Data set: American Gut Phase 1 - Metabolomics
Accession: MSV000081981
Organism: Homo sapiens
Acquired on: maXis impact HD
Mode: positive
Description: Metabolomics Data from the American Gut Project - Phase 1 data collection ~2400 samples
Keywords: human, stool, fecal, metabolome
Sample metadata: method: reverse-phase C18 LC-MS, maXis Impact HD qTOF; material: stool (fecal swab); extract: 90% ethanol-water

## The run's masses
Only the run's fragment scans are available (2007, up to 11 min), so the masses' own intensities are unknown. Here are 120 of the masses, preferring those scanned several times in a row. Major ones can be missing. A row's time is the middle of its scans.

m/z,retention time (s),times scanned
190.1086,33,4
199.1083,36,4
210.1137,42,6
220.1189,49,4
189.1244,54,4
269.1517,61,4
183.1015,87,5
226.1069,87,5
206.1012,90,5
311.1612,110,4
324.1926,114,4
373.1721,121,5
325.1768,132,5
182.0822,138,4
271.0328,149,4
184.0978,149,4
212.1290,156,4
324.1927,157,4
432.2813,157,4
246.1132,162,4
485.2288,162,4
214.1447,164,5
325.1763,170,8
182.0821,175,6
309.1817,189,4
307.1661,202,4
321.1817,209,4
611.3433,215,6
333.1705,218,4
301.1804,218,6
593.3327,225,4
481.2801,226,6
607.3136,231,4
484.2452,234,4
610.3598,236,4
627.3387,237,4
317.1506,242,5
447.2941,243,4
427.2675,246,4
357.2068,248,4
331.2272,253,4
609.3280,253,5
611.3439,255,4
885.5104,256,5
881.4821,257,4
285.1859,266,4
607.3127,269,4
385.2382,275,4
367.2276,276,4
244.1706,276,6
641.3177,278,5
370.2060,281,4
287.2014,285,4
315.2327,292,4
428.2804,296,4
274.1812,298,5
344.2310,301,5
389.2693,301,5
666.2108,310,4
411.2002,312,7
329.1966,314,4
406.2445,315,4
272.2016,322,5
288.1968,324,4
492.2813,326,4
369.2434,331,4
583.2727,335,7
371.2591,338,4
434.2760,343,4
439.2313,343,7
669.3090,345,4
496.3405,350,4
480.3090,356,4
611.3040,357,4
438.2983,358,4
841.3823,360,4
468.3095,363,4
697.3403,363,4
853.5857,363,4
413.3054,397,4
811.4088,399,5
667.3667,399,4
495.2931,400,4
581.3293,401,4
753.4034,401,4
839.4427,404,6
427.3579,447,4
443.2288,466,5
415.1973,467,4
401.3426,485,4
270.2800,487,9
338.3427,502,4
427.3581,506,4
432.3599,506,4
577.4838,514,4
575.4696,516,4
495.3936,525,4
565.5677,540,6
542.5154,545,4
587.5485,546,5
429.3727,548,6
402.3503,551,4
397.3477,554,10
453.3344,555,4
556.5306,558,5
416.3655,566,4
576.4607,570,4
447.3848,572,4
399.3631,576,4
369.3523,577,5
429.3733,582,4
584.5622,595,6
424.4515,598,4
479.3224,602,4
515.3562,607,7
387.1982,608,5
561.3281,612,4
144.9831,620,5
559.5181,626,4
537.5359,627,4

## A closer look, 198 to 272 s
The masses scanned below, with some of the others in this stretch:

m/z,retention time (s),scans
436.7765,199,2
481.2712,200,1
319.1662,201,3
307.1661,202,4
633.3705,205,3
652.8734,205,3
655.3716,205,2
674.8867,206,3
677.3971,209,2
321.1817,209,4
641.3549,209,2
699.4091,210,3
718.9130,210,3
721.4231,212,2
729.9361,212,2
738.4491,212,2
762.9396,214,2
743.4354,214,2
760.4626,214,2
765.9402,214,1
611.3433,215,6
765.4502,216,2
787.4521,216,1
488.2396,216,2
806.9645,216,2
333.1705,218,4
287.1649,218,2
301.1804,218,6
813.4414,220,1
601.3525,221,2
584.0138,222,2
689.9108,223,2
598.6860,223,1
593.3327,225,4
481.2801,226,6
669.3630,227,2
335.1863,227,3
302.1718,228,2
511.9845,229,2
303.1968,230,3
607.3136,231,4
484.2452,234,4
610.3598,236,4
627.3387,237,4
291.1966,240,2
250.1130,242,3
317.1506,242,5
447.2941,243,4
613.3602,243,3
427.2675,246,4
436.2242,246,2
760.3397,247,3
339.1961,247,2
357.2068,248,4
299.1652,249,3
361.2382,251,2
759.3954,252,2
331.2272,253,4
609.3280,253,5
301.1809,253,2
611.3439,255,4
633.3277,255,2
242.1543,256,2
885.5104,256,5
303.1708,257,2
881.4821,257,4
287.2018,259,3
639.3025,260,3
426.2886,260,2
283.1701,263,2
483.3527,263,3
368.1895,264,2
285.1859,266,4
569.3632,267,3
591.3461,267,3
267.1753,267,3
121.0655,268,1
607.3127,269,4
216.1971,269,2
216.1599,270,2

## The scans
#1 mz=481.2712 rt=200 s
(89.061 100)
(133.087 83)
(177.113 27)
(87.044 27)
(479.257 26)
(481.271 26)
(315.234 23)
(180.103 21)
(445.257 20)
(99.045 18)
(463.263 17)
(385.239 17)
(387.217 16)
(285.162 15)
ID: Losses from the precursor: H2O to 463.263. Small ions: 133.087 C6H13O3+, 99.045 C5H7O2+, 89.061 C4H9O2+, 87.044 C4H7O2+.

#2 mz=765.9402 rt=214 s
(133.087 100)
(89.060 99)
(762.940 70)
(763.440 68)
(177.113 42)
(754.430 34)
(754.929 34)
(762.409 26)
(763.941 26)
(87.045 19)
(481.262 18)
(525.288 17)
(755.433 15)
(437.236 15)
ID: Small ions: 133.087 C6H13O3+, 89.060 C4H9O2+, 87.045 C4H7O2+.

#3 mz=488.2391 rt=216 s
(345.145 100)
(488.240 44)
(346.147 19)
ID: The ion is C25H34N3O7+.
Peak formulas, by exact mass: m/z 345.145 C18H21N2O5+; m/z 488.240 precursor

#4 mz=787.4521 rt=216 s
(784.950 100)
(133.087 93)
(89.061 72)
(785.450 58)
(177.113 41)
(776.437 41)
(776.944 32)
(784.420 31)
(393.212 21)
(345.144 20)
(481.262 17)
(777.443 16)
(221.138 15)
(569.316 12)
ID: Small ions: 89.061 C4H9O2+.

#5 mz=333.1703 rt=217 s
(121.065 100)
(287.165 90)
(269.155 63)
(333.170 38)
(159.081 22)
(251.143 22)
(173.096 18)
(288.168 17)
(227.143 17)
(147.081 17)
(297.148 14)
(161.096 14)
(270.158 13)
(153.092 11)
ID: The ion is C19H25O5+.
Peak formulas, by exact mass: m/z 121.065 C8H9O+; m/z 147.081 C10H11O+; m/z 153.092 C9H13O2+; m/z 159.081 C11H11O+; m/z 161.096 C11H13O+; m/z 173.096 C12H13O+; m/z 227.143 C16H19O+; m/z 251.143 C18H19O+; m/z 269.155 C18H21O2+ loss of CH2O2 + H2O; m/z 287.165 C18H23O3+ loss of CH2O2; m/z 333.170 precursor

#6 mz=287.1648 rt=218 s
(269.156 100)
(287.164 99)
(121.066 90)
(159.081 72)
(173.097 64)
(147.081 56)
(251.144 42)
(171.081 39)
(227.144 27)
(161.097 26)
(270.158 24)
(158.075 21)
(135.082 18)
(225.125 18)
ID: The ion is C18H23O3+.
Peak formulas, by exact mass: m/z 121.066 C8H9O+; m/z 135.082 C9H11O+; m/z 147.081 C10H11O+; m/z 159.081 C11H11O+; m/z 161.097 C11H13O+; m/z 171.081 C12H11O+; m/z 173.097 C12H13O+; m/z 227.144 C16H19O+ loss of C2H4O2; m/z 251.144 C18H19O+ loss of 2 H2O; m/z 269.156 C18H21O2+ loss of H2O; m/z 287.164 precursor

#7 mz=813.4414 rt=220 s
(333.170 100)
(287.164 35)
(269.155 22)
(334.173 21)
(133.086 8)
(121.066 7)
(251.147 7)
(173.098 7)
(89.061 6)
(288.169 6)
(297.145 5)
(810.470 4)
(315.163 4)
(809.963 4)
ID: Small ions: 121.066 C8H9O+, 89.061 C4H9O2+.

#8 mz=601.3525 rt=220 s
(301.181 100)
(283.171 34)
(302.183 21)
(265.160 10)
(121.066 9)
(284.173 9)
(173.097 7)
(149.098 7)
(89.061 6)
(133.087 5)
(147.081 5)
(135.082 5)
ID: The ion is C38H49O6+. Likely class: Steroids and steroid derivatives.
Peak formulas, by exact mass: m/z 121.066 C8H9O+; m/z 135.082 C9H11O+; m/z 147.081 C10H11O+; m/z 149.098 C10H13O+; m/z 173.097 C12H13O+; m/z 265.160 C19H21O+; m/z 283.171 C19H23O2+; m/z 301.181 C19H25O3+

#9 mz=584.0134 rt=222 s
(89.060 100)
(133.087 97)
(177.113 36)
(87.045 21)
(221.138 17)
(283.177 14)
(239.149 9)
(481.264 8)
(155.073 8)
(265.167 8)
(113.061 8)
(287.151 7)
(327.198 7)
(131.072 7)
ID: Small ions: 133.087 C6H13O3+, 131.072 C6H11O3+, 113.061 C6H9O2+, 89.060 C4H9O2+, 87.045 C4H7O2+.

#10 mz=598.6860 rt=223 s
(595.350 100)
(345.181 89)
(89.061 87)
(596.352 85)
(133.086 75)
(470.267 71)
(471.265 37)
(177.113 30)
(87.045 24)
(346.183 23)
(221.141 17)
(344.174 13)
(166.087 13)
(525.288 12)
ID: Small ions: 89.061 C4H9O2+, 87.045 C4H7O2+.

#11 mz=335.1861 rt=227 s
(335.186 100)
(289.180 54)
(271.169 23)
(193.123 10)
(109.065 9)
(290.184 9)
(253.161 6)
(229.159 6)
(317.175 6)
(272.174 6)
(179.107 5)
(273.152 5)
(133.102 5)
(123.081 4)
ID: The ion is C19H27O5+.
Peak formulas, by exact mass: m/z 109.065 C7H9O+; m/z 123.081 C8H11O+; m/z 133.102 C10H13+; m/z 179.107 C11H15O2+; m/z 193.123 C12H17O2+; m/z 253.161 C18H21O+; m/z 271.169 C18H23O2+ loss of CH2O2 + H2O; m/z 289.180 C18H25O3+ loss of CH2O2; m/z 335.186 precursor

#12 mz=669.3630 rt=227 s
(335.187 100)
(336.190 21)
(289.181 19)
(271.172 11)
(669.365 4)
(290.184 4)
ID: Ion formula probably C38H53O10+.
Peak formulas, by exact mass: m/z 271.172 C18H23O2+; m/z 289.181 C18H25O3+; m/z 335.187 C19H27O5+; m/z 669.365 precursor

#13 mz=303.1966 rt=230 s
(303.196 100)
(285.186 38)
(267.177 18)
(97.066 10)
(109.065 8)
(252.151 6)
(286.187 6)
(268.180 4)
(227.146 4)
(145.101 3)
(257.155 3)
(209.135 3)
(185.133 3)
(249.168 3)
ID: Ion C19H27O3+, likely [M+H]+ of C19H26O3; structure open.
Structure candidates for C19H26O3 [M+H]+, most likely first: 4-Androsten-11beta-ol-3,17-dione, CC12CC(O)C3C(CCC4=CC(=O)CCC43C)C1CCC2=O 0.31; 9alpha-hydroxy-androst-4-ene-3,17-dione, CC12CCC3(O)C(CCC4=CC(=O)CCC43C)C1CCC2=O 0.15; 12beta-hydroxyandrost-4-ene-3,17-dione, CC12CCC(=O)C=C1CCC1C2CC(O)C2(C)C(=O)CCC12 0.13; CC12CCC3C4(C)CCC(=O)C=C4CCC3(O)C1CCC2=O 0.10; not listed 0.31
Peak formulas, by exact mass: m/z 97.066 C6H9O+; m/z 109.065 C7H9O+; m/z 145.101 C11H13+; m/z 185.133 C14H17+; m/z 252.151 C18H20O+•; m/z 257.155 C17H21O2+ loss of C2H6O; m/z 267.177 C19H23O+ loss of 2 H2O; m/z 285.186 C19H25O2+ loss of H2O; m/z 303.196 precursor

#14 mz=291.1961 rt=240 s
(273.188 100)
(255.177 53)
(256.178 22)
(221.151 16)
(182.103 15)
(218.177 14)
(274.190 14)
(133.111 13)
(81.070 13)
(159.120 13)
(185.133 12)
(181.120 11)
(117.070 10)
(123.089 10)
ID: The ion is C18H27O3+.
Structure candidates for C18H26O3 [M+H]+, most likely first: CC12C(O)CCC1C1CCC3=CC(=O)CCC3C1CC2O 0.05; CC12CCC3C4CCC(=O)C=C4C(O)CC3C1CCC2O 0.04; CC12CC(O)C3C4CCC(=O)C=C4CCC3C1CCC2O 0.03; not listed 0.88
Peak formulas, by exact mass: m/z 81.070 C6H9+; m/z 117.070 C9H9+; m/z 185.133 C14H17+; m/z 255.177 C18H23O+ loss of 2 H2O; m/z 273.188 C18H25O2+ loss of H2O

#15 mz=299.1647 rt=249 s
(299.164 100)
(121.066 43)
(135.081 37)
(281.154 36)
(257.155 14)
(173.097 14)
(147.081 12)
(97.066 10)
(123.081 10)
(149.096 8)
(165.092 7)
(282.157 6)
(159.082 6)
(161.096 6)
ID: The ion is C19H23O3+.
Peak formulas, by exact mass: m/z 97.066 C6H9O+; m/z 121.066 C8H9O+; m/z 123.081 C8H11O+; m/z 135.081 C9H11O+; m/z 147.081 C10H11O+; m/z 159.082 C11H11O+; m/z 161.096 C11H13O+; m/z 165.092 C10H13O2+; m/z 173.097 C12H13O+; m/z 257.155 C17H21O2+ loss of C2H2O; m/z 299.164 precursor

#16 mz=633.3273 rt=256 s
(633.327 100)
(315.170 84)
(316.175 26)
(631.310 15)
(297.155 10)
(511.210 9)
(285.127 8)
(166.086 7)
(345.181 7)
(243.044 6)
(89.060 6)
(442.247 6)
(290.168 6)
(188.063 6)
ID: Ion C33H46N4NaO7+, likely [M+Na]+ of C33H46N4O7; structure open. Likely class: Tetrapyrroles and derivatives. Another ion of the same compound would help confirm this.
Peak formulas, by exact mass: m/z 285.127 C19H18NaO+; m/z 297.155 C11H22N4NaO4+; m/z 315.170 C16H24N2NaO3+; m/z 633.327 precursor

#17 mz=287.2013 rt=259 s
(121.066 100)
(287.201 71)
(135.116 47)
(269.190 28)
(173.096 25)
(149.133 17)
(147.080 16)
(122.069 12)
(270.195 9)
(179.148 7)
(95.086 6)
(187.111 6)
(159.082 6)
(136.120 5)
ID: Ion C19H27O2+, likely [M+H]+ of C19H26O2; structure open.
Structure candidates for C19H26O2 [M+H]+, most likely first: Boldenone, CC12C=CC(=O)C=C1CCC1C2CCC2(C)C(O)CCC12 0.12; CC12CCCC1C1CCC3=CC(=O)C=CC3(CO)C1CC2 0.06; CC12CCC3C(CCC4=CC(=O)C=CC43C)C1CC(O)C2 0.04; CC12C=CC(=O)C=C1CCC1C3CCCC3(CO)CCC12 0.04; not listed 0.74
Peak formulas, by exact mass: m/z 95.086 C7H11+; m/z 121.066 C8H9O+; m/z 147.080 C10H11O+; m/z 149.133 C11H17+; m/z 159.082 C11H11O+; m/z 269.190 C19H25O+ loss of H2O; m/z 287.201 precursor

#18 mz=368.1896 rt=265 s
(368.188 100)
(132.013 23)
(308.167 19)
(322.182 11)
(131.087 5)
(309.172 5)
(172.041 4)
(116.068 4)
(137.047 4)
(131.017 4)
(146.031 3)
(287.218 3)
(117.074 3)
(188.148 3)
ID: Unknown.

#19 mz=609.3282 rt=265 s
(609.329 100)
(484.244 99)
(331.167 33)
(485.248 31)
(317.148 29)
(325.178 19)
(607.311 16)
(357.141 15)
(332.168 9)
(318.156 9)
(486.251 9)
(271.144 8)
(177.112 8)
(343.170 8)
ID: Ion formula probably C33H45N4O7+. This scan alone may not settle the call.

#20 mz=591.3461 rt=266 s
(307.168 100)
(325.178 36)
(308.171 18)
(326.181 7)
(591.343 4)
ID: Ion formula probably C38H48NaO4+. Likely class: Steroids and steroid derivatives.
Peak formulas, by exact mass: m/z 307.168 C19H24NaO2+; m/z 325.178 C19H26NaO3+; m/z 591.343 precursor

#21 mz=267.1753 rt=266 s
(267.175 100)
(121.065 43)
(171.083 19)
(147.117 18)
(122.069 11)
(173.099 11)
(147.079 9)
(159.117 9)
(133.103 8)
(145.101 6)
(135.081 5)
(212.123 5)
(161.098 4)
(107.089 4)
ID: The ion is C19H23O+. This scan alone may not settle the call.
Structure candidates, most likely first: Androsta-1,4-Dien-3,17-Dione, CC12C=CC(=O)C=C1CCC1C2CCC2(C)C(=O)CCC12 as [M+H-H2O]+ 0.23; CC12C=CC(=O)C=C1C=CC1C2CCC2(C)C(O)CCC12 as [M+H-H2O]+ 0.07; 7alpha,17beta-Dihydroxyandrosta-1,4-dien-3-one, CC12C=CC(=O)C=C1CC(O)C1C2CCC2(C)C(O)CCC12 as [M+H-2H2O]+ 0.03; not listed 0.67
Peak formulas, by exact mass: m/z 121.065 C8H9O+; m/z 133.103 C10H13+; m/z 135.081 C9H11O+; m/z 147.117 C11H15+; m/z 161.098 C11H13O+; m/z 267.175 precursor

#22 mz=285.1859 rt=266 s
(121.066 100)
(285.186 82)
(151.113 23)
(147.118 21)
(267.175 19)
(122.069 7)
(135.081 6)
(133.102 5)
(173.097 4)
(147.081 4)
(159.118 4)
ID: Neutral formula C19H24O2 ([M+H]+); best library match Androsta-1,4-Dien-3,17-Dione, SMILES CC12C=CC(=O)C=C1CCC1C2CCC2(C)C(=O)CCC12. Belongs to Steroids and steroid derivatives.
Peak formulas, by exact mass: m/z 121.066 C8H9O+; m/z 133.102 C10H13+; m/z 135.081 C9H11O+; m/z 147.081 C10H11O+; m/z 147.118 C11H15+; m/z 151.113 C10H15O+; m/z 159.118 C12H15+; m/z 173.097 C12H13O+; m/z 267.175 C19H23O+ loss of H2O; m/z 285.186 precursor

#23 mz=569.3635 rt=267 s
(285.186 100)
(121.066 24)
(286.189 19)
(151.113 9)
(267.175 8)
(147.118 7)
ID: Elutes with scan 22, and the two masses fit one molecule, C19H24O2, as [M+H]+ there and [2M+H]+ here. So this ion is probably C38H49O4+.
Peak formulas, by exact mass: m/z 121.066 C8H9O+; m/z 147.118 C11H15+; m/z 151.113 C10H15O+; m/z 267.175 C19H23O+; m/z 285.186 C19H25O2+

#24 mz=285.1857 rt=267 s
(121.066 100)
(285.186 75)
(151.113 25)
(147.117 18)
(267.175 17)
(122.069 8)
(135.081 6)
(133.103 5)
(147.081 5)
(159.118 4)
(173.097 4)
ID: [M+H]+ of Androsta-1,4-Dien-3,17-Dione (C19H24O2); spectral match. CC12C=CC(=O)C=C1CCC1C2CCC2(C)C(=O)CCC12. (Lipids and lipid-like molecules > Steroids and steroid derivatives).
Peak formulas, by exact mass: m/z 121.066 C8H9O+; m/z 133.103 C10H13+; m/z 135.081 C9H11O+; m/z 147.081 C10H11O+; m/z 147.117 C11H15+; m/z 151.113 C10H15O+; m/z 159.118 C12H15+; m/z 173.097 C12H13O+; m/z 267.175 C19H23O+ loss of H2O; m/z 285.186 precursor

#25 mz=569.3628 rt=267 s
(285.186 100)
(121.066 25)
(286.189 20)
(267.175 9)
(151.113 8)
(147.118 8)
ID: Elutes with scan 22, and together they fit one molecule, C19H24O2, as [M+H]+ there and [2M+H]+ here. The ion is then C38H49O4+.
Peak formulas, by exact mass: m/z 121.066 C8H9O+; m/z 147.118 C11H15+; m/z 151.113 C10H15O+; m/z 267.175 C19H23O+; m/z 285.186 C19H25O2+

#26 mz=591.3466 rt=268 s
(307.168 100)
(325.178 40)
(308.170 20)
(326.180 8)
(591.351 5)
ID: Elutes with scan 22, and together they fit one molecule, C19H24O2, as [M+H]+ there and [2M+Na]+ here. Likely Androsta-1,4-Dien-3,17-Dione, CC12C=CC(=O)C=C1CCC1C2CCC2(C)C(=O)CCC12 (C19H24O2, [2M+Na]+). Likely class: Steroids and steroid derivatives. Another ion of the same compound would help confirm this.
Peak formulas, by exact mass: m/z 307.168 C19H24NaO2+; m/z 325.178 C19H26NaO3+; m/z 591.351 precursor

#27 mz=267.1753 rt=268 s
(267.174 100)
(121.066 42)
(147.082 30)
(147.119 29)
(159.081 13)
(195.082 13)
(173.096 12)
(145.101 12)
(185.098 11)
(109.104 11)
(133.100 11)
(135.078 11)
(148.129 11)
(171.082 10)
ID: The ion is C19H23O+. Likely class: Steroids and steroid derivatives.
Peak formulas, by exact mass: m/z 121.066 C8H9O+; m/z 145.101 C11H13+; m/z 147.082 C10H11O+; m/z 159.081 C11H11O+; m/z 171.082 C12H11O+ loss of C7H12; m/z 185.098 C13H13O+ loss of C6H10; m/z 195.082 C14H11O+ loss of C5H12; m/z 267.174 precursor

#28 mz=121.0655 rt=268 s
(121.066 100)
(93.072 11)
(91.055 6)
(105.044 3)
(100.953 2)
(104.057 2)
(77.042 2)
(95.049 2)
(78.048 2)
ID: The ion is C8H9O+. This scan alone may not settle the call.

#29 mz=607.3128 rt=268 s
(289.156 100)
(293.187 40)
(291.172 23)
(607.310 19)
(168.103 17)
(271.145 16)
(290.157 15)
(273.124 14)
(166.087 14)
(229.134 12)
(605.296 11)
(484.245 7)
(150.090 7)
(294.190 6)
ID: Ion formula probably C33H43N4O7+.
Peak formulas, by exact mass: m/z 166.087 C9H12NO2+; m/z 168.103 C9H14NO2+; m/z 229.134 C14H17N2O+; m/z 271.145 C16H19N2O2+; m/z 273.124 C15H17N2O3+; m/z 289.156 C16H21N2O3+; m/z 291.172 C16H23N2O3+; m/z 293.187 C16H25N2O3+; m/z 484.245 C26H34N3O6+; m/z 607.310 precursor

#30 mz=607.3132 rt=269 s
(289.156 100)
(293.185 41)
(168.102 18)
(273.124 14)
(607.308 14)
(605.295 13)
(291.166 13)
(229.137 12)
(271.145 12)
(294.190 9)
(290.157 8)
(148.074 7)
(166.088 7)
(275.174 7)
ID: Ion formula probably C33H43N4O7+.
Peak formulas, by exact mass: m/z 168.102 C9H14NO2+; m/z 271.145 C16H19N2O2+; m/z 273.124 C15H17N2O3+; m/z 289.156 C16H21N2O3+

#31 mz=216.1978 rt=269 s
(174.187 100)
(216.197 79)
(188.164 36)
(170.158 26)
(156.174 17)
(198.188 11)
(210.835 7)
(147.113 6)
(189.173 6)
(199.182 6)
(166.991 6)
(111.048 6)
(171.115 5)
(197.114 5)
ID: Losses from the precursor: H2O to 198.188, C2H2O to 174.187, C2H6O to 170.158.

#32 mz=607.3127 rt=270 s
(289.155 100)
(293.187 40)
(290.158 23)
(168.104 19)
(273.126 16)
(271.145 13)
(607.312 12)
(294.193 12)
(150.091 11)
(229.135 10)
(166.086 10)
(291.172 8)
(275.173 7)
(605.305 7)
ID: Ion formula probably C33H43N4O7+.
Peak formulas, by exact mass: m/z 150.091 C9H12NO+; m/z 168.104 C9H14NO2+; m/z 229.135 C14H17N2O+; m/z 271.145 C16H19N2O2+; m/z 273.126 C15H17N2O3+; m/z 275.173 C11H23N4O4+; m/z 289.155 C16H21N2O3+; m/z 291.172 C16H23N2O3+; m/z 293.187 C16H25N2O3+; m/z 607.312 precursor

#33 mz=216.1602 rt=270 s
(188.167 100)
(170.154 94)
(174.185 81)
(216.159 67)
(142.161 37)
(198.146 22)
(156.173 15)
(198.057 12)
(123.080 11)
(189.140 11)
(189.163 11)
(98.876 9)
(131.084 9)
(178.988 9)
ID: The ion is C11H22NO3+. This scan alone may not settle the call.

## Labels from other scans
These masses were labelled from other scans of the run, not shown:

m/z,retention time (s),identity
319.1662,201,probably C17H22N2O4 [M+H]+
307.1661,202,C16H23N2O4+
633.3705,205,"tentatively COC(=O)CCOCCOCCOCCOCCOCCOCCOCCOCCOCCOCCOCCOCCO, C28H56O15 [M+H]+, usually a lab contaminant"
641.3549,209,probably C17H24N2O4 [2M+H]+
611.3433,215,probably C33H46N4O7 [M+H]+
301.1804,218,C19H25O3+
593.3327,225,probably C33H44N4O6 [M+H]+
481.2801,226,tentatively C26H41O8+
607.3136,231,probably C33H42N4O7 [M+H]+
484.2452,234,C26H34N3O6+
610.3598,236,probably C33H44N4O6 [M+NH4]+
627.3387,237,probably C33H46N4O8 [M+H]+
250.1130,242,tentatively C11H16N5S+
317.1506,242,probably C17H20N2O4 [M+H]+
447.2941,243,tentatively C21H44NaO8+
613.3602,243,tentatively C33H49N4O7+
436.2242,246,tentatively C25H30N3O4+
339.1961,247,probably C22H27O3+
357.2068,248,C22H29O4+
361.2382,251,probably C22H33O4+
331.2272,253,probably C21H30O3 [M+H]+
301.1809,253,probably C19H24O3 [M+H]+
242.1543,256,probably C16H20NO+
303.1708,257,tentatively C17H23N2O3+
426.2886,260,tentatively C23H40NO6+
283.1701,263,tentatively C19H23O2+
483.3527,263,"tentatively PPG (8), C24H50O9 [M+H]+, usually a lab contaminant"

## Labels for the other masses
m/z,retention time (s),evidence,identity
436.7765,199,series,"likely an ethoxylated polymer, in a series with steps of C2H4O"
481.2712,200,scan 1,not assigned
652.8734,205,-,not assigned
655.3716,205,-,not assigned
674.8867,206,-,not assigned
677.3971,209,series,"likely an ethoxylated polymer, in a series with steps of C2H4O"
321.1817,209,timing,probably [M+H]+ of the molecule that gives 641.3549 (C17H24N2O4)
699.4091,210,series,"likely an ethoxylated polymer, in a series with steps of C2H4O"
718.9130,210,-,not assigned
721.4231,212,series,"likely an ethoxylated polymer, in a series with steps of C2H4O"
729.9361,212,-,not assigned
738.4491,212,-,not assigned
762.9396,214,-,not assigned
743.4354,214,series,"likely an ethoxylated polymer, in a series with steps of C2H4O"
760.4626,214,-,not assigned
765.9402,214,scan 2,not assigned
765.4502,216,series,"likely an ethoxylated polymer, in a series with steps of C2H4O"
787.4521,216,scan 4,not assigned
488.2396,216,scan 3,C25H34N3O7+
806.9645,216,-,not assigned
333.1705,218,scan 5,C19H25O5+
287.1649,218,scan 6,C18H23O3+
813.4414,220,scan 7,not assigned
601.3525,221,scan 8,C38H49O6+
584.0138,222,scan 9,not assigned
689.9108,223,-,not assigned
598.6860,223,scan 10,not assigned
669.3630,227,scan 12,tentatively C38H53O10+
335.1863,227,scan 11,C19H27O5+
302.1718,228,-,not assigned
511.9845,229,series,"likely an ethoxylated polymer, in a series with steps of C2H4O"
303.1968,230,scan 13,probably C19H26O3 [M+H]+
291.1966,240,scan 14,C18H27O3+
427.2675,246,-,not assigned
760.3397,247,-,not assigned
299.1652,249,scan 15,C19H23O3+
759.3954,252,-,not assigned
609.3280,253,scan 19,tentatively C33H45N4O7+
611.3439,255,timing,probably [M+H]+ of the molecule that gives 633.3277 (C33H46N4O7)
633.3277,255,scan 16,probably C33H46N4O7 [M+Na]+
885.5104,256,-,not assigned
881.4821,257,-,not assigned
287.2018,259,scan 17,probably C19H26O2 [M+H]+
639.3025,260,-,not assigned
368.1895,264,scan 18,not assigned
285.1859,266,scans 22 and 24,"putatively Androsta-1,4-Dien-3,17-Dione, C19H24O2 [M+H]+"
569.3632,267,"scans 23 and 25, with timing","probably [2M+H]+ of the molecule that gives 285.1859 (putatively Androsta-1,4-Dien-3,17-Dione)"
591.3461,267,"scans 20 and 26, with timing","probably [2M+Na]+ of the molecule that gives 285.1859 (putatively Androsta-1,4-Dien-3,17-Dione)"
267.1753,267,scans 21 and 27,probably C19H23O+
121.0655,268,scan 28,probably C8H9O+
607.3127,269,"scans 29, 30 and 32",tentatively C33H43N4O7+
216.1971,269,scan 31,not assigned
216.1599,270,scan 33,probably C11H22NO3+

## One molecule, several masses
- At 209 s, 2 masses probably come from one molecule, C17H24N2O4: 641.3549 [2M+H]+ and 321.1817 [M+H]+.
- At 255 s, 2 masses probably come from one molecule, C33H46N4O7: 633.3277 [M+Na]+ and 611.3439 [M+H]+.
- At 266 s, 3 masses probably come from one molecule, putatively Androsta-1,4-Dien-3,17-Dione (C19H24O2): 285.1859 [M+H]+, 569.3632 [2M+H]+ and 591.3461 [2M+Na]+.